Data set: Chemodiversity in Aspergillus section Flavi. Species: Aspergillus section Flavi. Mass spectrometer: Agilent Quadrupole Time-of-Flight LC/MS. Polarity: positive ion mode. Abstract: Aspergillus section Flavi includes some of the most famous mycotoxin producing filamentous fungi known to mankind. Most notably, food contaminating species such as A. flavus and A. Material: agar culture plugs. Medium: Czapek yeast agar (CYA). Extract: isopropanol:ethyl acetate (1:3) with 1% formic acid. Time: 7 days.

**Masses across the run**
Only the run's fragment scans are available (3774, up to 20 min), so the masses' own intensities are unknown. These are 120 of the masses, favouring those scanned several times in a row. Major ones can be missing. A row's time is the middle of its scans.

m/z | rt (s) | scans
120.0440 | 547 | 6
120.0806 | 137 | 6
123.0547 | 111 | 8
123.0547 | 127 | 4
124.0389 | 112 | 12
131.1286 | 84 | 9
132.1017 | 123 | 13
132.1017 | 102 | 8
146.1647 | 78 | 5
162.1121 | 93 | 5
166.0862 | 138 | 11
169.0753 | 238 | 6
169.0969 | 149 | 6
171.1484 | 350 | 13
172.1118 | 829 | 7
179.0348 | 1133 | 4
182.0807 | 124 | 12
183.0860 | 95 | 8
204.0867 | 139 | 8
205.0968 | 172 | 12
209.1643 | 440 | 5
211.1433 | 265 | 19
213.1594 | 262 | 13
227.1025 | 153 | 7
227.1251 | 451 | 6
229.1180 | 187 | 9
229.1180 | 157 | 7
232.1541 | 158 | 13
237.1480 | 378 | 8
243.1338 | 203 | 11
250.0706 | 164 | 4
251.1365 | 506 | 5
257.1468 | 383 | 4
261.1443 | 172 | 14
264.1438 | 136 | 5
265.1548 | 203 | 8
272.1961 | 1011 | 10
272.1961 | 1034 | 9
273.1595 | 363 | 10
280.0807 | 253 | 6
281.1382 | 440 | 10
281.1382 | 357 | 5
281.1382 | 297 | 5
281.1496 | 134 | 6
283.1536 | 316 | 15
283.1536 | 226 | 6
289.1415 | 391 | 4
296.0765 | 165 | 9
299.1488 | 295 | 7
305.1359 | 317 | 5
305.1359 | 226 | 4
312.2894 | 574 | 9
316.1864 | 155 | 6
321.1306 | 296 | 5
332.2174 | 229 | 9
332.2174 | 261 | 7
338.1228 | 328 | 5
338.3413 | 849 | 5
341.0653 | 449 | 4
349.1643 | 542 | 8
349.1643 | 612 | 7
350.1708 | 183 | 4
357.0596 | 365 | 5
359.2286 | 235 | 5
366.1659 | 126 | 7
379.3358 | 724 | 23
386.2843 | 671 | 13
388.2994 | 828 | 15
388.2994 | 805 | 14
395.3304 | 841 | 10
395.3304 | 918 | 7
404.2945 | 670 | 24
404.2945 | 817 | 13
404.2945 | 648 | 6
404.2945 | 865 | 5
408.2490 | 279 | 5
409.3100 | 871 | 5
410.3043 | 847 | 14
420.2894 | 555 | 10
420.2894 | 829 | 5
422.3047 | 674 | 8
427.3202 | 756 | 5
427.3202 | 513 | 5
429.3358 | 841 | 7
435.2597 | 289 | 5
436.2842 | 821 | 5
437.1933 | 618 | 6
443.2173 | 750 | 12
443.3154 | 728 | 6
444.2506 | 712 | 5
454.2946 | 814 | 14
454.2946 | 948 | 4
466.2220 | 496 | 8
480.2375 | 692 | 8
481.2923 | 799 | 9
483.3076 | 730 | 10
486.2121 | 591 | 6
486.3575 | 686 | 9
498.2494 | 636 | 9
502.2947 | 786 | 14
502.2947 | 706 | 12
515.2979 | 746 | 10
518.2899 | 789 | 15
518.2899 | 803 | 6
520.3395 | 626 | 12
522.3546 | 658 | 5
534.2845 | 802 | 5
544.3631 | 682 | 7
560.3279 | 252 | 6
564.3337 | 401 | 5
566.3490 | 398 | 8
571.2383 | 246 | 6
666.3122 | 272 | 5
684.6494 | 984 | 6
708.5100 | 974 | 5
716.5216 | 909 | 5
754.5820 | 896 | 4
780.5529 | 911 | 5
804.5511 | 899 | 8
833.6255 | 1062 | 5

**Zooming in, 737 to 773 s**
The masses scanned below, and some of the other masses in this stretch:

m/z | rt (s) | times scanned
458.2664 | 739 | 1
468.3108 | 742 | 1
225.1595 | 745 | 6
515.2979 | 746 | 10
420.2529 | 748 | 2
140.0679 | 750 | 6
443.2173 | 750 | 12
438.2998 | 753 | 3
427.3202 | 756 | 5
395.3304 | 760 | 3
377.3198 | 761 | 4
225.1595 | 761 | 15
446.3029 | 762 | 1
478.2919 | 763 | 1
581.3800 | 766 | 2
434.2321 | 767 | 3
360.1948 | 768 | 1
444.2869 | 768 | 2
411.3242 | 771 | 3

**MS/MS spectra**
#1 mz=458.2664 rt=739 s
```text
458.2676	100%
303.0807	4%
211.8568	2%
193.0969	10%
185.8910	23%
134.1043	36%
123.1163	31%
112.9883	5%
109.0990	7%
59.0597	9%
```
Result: Fragments with one fitting formula: 123.1163 C9H15+, 59.0597 C2H7N2+.

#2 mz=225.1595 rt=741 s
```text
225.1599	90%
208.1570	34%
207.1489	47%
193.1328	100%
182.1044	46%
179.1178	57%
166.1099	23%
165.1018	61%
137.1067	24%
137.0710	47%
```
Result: Peaks explained: 193.1328 C11H17N2O+, 165.1018 C9H13N2O+. Ion formula C12H21N2O2+; adduct and structure open. Confidence 1.00. Class: Diazines.

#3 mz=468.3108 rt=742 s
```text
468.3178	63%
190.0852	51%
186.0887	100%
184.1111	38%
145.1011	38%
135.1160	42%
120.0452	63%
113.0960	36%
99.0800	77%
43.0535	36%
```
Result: Fragments with one fitting formula: 145.1011 C11H13+, 135.1160 C10H15+, 113.0960 C7H13O+, 43.0535 C3H7+.

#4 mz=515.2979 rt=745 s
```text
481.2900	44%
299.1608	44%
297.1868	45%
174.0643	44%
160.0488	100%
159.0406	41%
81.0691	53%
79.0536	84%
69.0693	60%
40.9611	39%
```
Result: Fragments with one fitting formula: 81.0691 C6H9+, 79.0536 C6H7+, 69.0693 C5H9+.

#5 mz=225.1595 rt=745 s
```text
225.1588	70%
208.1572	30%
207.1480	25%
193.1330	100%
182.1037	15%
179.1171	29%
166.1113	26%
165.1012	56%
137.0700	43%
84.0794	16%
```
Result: Ion formula C12H21N2O2+; adduct and structure open. Confidence 1.00.

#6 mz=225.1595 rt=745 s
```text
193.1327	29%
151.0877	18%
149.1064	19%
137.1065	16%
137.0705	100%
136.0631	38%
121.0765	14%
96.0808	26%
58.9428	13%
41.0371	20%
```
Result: Assigned product ions: 193.1327 C11H17N2O+, 137.0705 C7H9N2O+, 96.0808 C6H10N+. Ion formula probably C12H21N2O2+. Confidence 0.80.

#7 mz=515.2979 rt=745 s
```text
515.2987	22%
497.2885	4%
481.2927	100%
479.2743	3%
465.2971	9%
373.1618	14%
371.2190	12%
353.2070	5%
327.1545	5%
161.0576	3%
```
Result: Unassigned.

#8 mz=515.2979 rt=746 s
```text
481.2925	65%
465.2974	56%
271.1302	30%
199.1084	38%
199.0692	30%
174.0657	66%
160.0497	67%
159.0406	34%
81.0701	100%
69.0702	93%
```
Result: Fragments with one fitting formula: 81.0701 C6H9+, 69.0702 C5H9+.

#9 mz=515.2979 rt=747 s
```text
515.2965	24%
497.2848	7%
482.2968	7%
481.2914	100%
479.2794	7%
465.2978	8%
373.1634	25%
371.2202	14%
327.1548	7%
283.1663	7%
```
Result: Tentative formulas, best first: C29H40N4NaO3+, score 0.09.

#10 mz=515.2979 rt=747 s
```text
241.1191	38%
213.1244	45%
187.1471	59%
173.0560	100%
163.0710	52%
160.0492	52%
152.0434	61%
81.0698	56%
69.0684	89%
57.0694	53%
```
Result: Fragments with one fitting formula: 81.0698 C6H9+, 57.0694 C4H9+.

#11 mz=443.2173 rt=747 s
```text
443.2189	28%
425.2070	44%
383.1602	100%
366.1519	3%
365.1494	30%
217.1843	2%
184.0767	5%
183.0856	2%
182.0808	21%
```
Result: Ion formula C24H31N2O6+; adduct and structure open. Confidence 0.96.

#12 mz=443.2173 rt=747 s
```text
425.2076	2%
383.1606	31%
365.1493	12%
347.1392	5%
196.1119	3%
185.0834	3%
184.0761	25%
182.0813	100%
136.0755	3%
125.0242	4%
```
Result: Ion formula C24H31N2O6+; adduct and structure open. Confidence 0.95.

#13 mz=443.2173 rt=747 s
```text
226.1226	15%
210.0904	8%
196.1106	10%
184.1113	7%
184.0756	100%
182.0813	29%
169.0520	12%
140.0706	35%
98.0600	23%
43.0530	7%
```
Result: Fragments with one fitting formula: 140.0706 C7H10NO2+, 98.0600 C5H8NO+.

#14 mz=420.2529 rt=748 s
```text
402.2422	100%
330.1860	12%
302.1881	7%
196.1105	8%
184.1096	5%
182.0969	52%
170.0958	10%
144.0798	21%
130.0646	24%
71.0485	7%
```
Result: Likely formula C27H33NO3 ([M+H]+, ion C27H34NO3+). Confidence 0.95.
Ranked candidates for C27H33NO3 [M+H]+: 13-Desoxypaxilline, CC(C)(O)C1OC2CCC3(C)C(CCC4Cc5c([nH]c6ccccc56)C43C)C2=CC1=O: 0.16 | CC(C)C1OC2CCC3(C)C(O)(CCC4Cc5c([nH]c6ccccc56)C43C)C2=CC1=O (in silico): 0.04 | something else: 0.80

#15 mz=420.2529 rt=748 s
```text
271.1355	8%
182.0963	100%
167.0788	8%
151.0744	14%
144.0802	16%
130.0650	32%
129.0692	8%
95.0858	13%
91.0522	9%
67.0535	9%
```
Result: Likely formula C27H33NO3 ([M+H]+, ion C27H34NO3+). Confidence 0.92.

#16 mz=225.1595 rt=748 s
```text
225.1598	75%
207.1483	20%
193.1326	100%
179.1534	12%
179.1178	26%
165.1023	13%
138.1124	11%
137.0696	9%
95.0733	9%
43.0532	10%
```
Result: Assigned product ions: 207.1483 C12H19N2O+, 193.1326 C11H17N2O+, 179.1178 C10H15N2O+, 165.1023 C9H13N2O+. Ion formula C12H21N2O2+; adduct and structure open. Confidence 1.00. Class: Diazines.

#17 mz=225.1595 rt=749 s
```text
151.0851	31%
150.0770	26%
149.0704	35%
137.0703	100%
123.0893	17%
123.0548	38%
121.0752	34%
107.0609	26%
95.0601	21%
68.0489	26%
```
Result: Fragment formulas: 137.0703 C7H9N2O+, 123.0548 C6H7N2O+, 121.0752 C7H9N2+, 68.0489 C4H6N+. Likely formula C12H20N2O2 ([M+H]+, ion C12H21N2O2+). Confidence 0.80.
Ranked candidates for C12H20N2O2 [M+H]+: Aspergillic acid, CCC(C)c1cnc(CC(C)C)c(=O)n1O: 0.50 | 3,6-di(butan-2-yl)-1-hydroxypyrazin-2-one, CCC(C)c1ncc(C(C)CC)n(O)c1=O: 0.09 | something else: 0.41

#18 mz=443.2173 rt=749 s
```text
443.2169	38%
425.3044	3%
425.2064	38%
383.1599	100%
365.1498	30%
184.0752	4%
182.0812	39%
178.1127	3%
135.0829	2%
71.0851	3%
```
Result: Fragment formulas: 425.2064 C24H29N2O5+, 383.1599 C21H23N2O5+, 365.1498 C21H21N2O4+, 182.0812 C9H12NO3+. Ion formula C24H31N2O6+; adduct and structure open. Confidence 0.96.

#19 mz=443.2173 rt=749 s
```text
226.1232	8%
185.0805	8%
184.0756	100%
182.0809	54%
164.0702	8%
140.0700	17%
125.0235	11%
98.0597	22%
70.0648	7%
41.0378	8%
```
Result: Fragments with one fitting formula: 125.0235 C6H5O3+, 70.0648 C4H8N+, 41.0378 C3H5+.

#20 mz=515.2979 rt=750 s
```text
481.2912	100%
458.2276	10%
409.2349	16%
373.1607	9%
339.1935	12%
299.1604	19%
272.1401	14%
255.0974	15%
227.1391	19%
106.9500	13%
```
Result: Ion formula probably C30H43O7+.

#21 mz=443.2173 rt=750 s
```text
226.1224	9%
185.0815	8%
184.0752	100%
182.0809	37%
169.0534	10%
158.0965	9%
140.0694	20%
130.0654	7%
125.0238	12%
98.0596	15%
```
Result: Fragments with one fitting formula: 158.0965 C11H12N+, 130.0654 C9H8N+, 125.0238 C6H5O3+.

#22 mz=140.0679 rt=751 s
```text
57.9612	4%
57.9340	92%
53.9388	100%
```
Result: Ion formula probably C5H11NNaO2+. This scan alone may not settle the call. Some main peaks are unassigned, so the spectrum may be mixed.

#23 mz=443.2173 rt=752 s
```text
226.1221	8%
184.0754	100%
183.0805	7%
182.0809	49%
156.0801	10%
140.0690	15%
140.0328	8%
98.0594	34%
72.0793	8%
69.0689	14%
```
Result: Fragments with one fitting formula: 156.0801 C11H10N+, 69.0689 C5H9+.

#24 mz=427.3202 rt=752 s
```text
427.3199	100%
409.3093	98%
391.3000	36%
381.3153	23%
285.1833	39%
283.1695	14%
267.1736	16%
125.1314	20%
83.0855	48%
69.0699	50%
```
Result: Peaks explained: 409.3093 C28H41O2+, 391.3000 C28H39O+, 381.3153 C27H41O+, 285.1833 C19H25O2+, 83.0855 C6H11+, 69.0699 C5H9+. Ion formula C28H43O3+; adduct and structure open. Confidence 1.00.

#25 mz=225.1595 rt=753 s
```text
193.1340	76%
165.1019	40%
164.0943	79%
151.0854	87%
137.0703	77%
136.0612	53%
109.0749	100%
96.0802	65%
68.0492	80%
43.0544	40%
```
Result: Ion formula probably C12H21N2O2+. Confidence 0.59.

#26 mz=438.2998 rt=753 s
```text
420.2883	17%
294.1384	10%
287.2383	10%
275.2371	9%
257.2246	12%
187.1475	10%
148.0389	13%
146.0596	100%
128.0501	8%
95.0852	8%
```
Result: Ion formula C28H40NO3+; adduct and structure open. Confidence 0.95.

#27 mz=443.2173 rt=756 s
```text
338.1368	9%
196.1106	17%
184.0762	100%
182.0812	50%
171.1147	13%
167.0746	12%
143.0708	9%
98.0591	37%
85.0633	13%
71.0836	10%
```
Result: Fragments with one fitting formula: 143.0708 C7H11O3+.

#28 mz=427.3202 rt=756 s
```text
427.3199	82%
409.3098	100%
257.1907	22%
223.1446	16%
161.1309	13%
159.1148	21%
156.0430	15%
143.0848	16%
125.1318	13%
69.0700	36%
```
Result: Peaks explained: 409.3098 C28H41O2+, 257.1907 C18H25O+, 69.0700 C5H9+. Ion formula probably C28H43O3+. Confidence 0.83.

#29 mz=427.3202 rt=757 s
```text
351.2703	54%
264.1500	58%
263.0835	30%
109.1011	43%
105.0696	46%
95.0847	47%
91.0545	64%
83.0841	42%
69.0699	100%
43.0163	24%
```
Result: Ion formula probably C28H43O3+. Confidence 0.83.

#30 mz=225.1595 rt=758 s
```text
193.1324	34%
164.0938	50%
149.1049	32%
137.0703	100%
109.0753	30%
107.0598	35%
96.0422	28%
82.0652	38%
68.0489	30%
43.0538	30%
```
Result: Assigned product ions: 137.0703 C7H9N2O+, 107.0598 C6H7N2+, 82.0652 C5H8N+. Ion formula probably C12H21N2O2+. Confidence 0.73.
Ranked candidates for C12H20N2O2 [M+H]+: Aspergillic acid, CCC(C)c1cnc(CC(C)C)c(=O)n1O: 0.47 | something else: 0.53

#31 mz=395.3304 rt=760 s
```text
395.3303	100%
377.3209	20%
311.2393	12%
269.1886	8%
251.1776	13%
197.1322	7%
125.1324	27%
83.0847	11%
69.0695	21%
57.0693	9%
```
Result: Ion formula C28H43O+; adduct and structure open. Confidence 1.00. Class: Steroids and steroid derivatives.

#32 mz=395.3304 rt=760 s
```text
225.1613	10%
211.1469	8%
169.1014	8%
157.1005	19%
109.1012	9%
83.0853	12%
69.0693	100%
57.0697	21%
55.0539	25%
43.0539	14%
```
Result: Assigned ions: 157.1005 C12H13+, 69.0693 C5H9+, 57.0697 C4H9+, 55.0539 C4H7+. Likely formula C28H42O ([M+H]+, ion C28H43O+). Confidence 0.77.

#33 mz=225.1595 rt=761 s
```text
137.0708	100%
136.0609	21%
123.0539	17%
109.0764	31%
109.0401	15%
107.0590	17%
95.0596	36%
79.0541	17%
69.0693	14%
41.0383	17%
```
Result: Ion formula probably C12H21N2O2+. Confidence 0.87.
Ranked candidates for C12H20N2O2 [M+H]+: Deoxyneo-beta-hydroxyaspergillic acid, CC(C)Cc1ncc(CC(C)(C)O)[nH]c1=O: 0.17 | something else: 0.83

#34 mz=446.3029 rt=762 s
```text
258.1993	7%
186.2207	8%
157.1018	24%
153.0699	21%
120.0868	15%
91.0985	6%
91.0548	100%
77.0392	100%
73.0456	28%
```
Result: Tentative formulas, best first: C23H45NO5P+, score 0.14. Fragments with one fitting formula: 91.0548 C7H7+, 77.0392 C6H5+. Often a marker: 91.0548 (benzyl or tropylium); isomers are possible.

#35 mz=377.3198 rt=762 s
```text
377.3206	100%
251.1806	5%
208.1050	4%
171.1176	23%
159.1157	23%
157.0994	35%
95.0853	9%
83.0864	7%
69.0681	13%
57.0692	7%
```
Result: Elutes with scan 32, and the two masses fit one molecule, C28H42O, as [M+H]+ there and [M+H-H2O]+ here. So this ion is probably C28H41+.

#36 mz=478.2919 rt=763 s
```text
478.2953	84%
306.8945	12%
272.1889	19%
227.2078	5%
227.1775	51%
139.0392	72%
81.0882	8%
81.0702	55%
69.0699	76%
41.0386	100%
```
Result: Fragments with one fitting formula: 139.0392 C7H7O3+, 81.0702 C6H9+, 69.0699 C5H9+, 41.0386 C3H5+.

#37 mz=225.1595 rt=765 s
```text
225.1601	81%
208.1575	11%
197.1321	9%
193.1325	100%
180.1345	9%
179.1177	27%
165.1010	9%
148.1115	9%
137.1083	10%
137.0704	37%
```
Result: Ion formula C12H21N2O2+; adduct and structure open. Confidence 1.00. Class: Diazines.

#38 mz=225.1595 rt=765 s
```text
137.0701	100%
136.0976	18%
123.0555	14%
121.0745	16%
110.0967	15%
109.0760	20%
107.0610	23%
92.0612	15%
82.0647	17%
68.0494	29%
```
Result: Likely formula C12H20N2O2 ([M+H]+, ion C12H21N2O2+). Confidence 0.79.
Ranked candidates for C12H20N2O2 [M+H]+: Aspergillic acid, CCC(C)c1cnc(CC(C)C)c(=O)n1O: 0.50 | 3,6-di(butan-2-yl)-1-hydroxypyrazin-2-one, CCC(C)c1ncc(C(C)CC)n(O)c1=O: 0.09 | something else: 0.41

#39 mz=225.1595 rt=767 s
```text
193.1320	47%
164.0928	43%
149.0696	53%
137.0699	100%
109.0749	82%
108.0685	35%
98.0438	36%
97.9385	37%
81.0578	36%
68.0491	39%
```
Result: Ion formula probably C12H21N2O2+. Confidence 0.83.
Ranked candidates for C12H20N2O2 [M+H]+: Deoxyneo-beta-hydroxyaspergillic acid, CC(C)Cc1ncc(CC(C)(C)O)[nH]c1=O: 0.15 | something else: 0.85

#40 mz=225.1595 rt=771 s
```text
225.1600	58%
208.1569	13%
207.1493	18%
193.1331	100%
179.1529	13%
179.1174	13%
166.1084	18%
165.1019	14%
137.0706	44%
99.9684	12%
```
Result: Ion formula C12H21N2O2+; adduct and structure open. Confidence 1.00.

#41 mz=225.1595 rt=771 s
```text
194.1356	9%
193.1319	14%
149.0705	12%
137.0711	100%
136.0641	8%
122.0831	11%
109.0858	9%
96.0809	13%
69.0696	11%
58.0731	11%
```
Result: Fragments: 137.0711 C7H9N2O+, 96.0809 C6H10N+. Likely formula C12H20N2O2 ([M+H]+, ion C12H21N2O2+). Confidence 0.80.

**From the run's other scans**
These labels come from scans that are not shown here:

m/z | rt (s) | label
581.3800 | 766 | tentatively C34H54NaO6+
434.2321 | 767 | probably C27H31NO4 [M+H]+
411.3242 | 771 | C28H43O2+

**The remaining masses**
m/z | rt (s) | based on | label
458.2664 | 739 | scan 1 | unknown
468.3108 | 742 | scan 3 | unknown
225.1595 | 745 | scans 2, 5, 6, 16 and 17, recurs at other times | probably C12H20N2O2 [M+H]+ (perhaps background, or a peak's tail)
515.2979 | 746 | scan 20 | tentatively C30H43O7+
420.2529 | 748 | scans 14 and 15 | probably C27H33NO3 [M+H]+
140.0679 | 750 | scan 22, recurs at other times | tentatively C5H11NNaO2+ (the spectrum may be mixed) (perhaps background, or a peak's tail)
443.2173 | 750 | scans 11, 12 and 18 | C24H31N2O6+
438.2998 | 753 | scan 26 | C28H40NO3+
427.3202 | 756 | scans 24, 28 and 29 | C28H43O3+
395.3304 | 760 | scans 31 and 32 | probably C28H42O [M+H]+
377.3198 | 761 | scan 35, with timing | probably [M+H-H2O]+ of the molecule that gives 395.3304 (C28H42O)
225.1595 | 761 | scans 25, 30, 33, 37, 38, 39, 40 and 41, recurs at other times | probably C12H20N2O2 [M+H]+ (perhaps background, or a peak's tail)
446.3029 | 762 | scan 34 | unknown
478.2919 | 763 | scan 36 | unknown
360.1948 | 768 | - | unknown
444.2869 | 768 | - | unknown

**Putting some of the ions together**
- At 760 s, 2 masses probably come from one molecule, C28H42O: 395.3304 [M+H]+ and 377.3198 [M+H-H2O]+.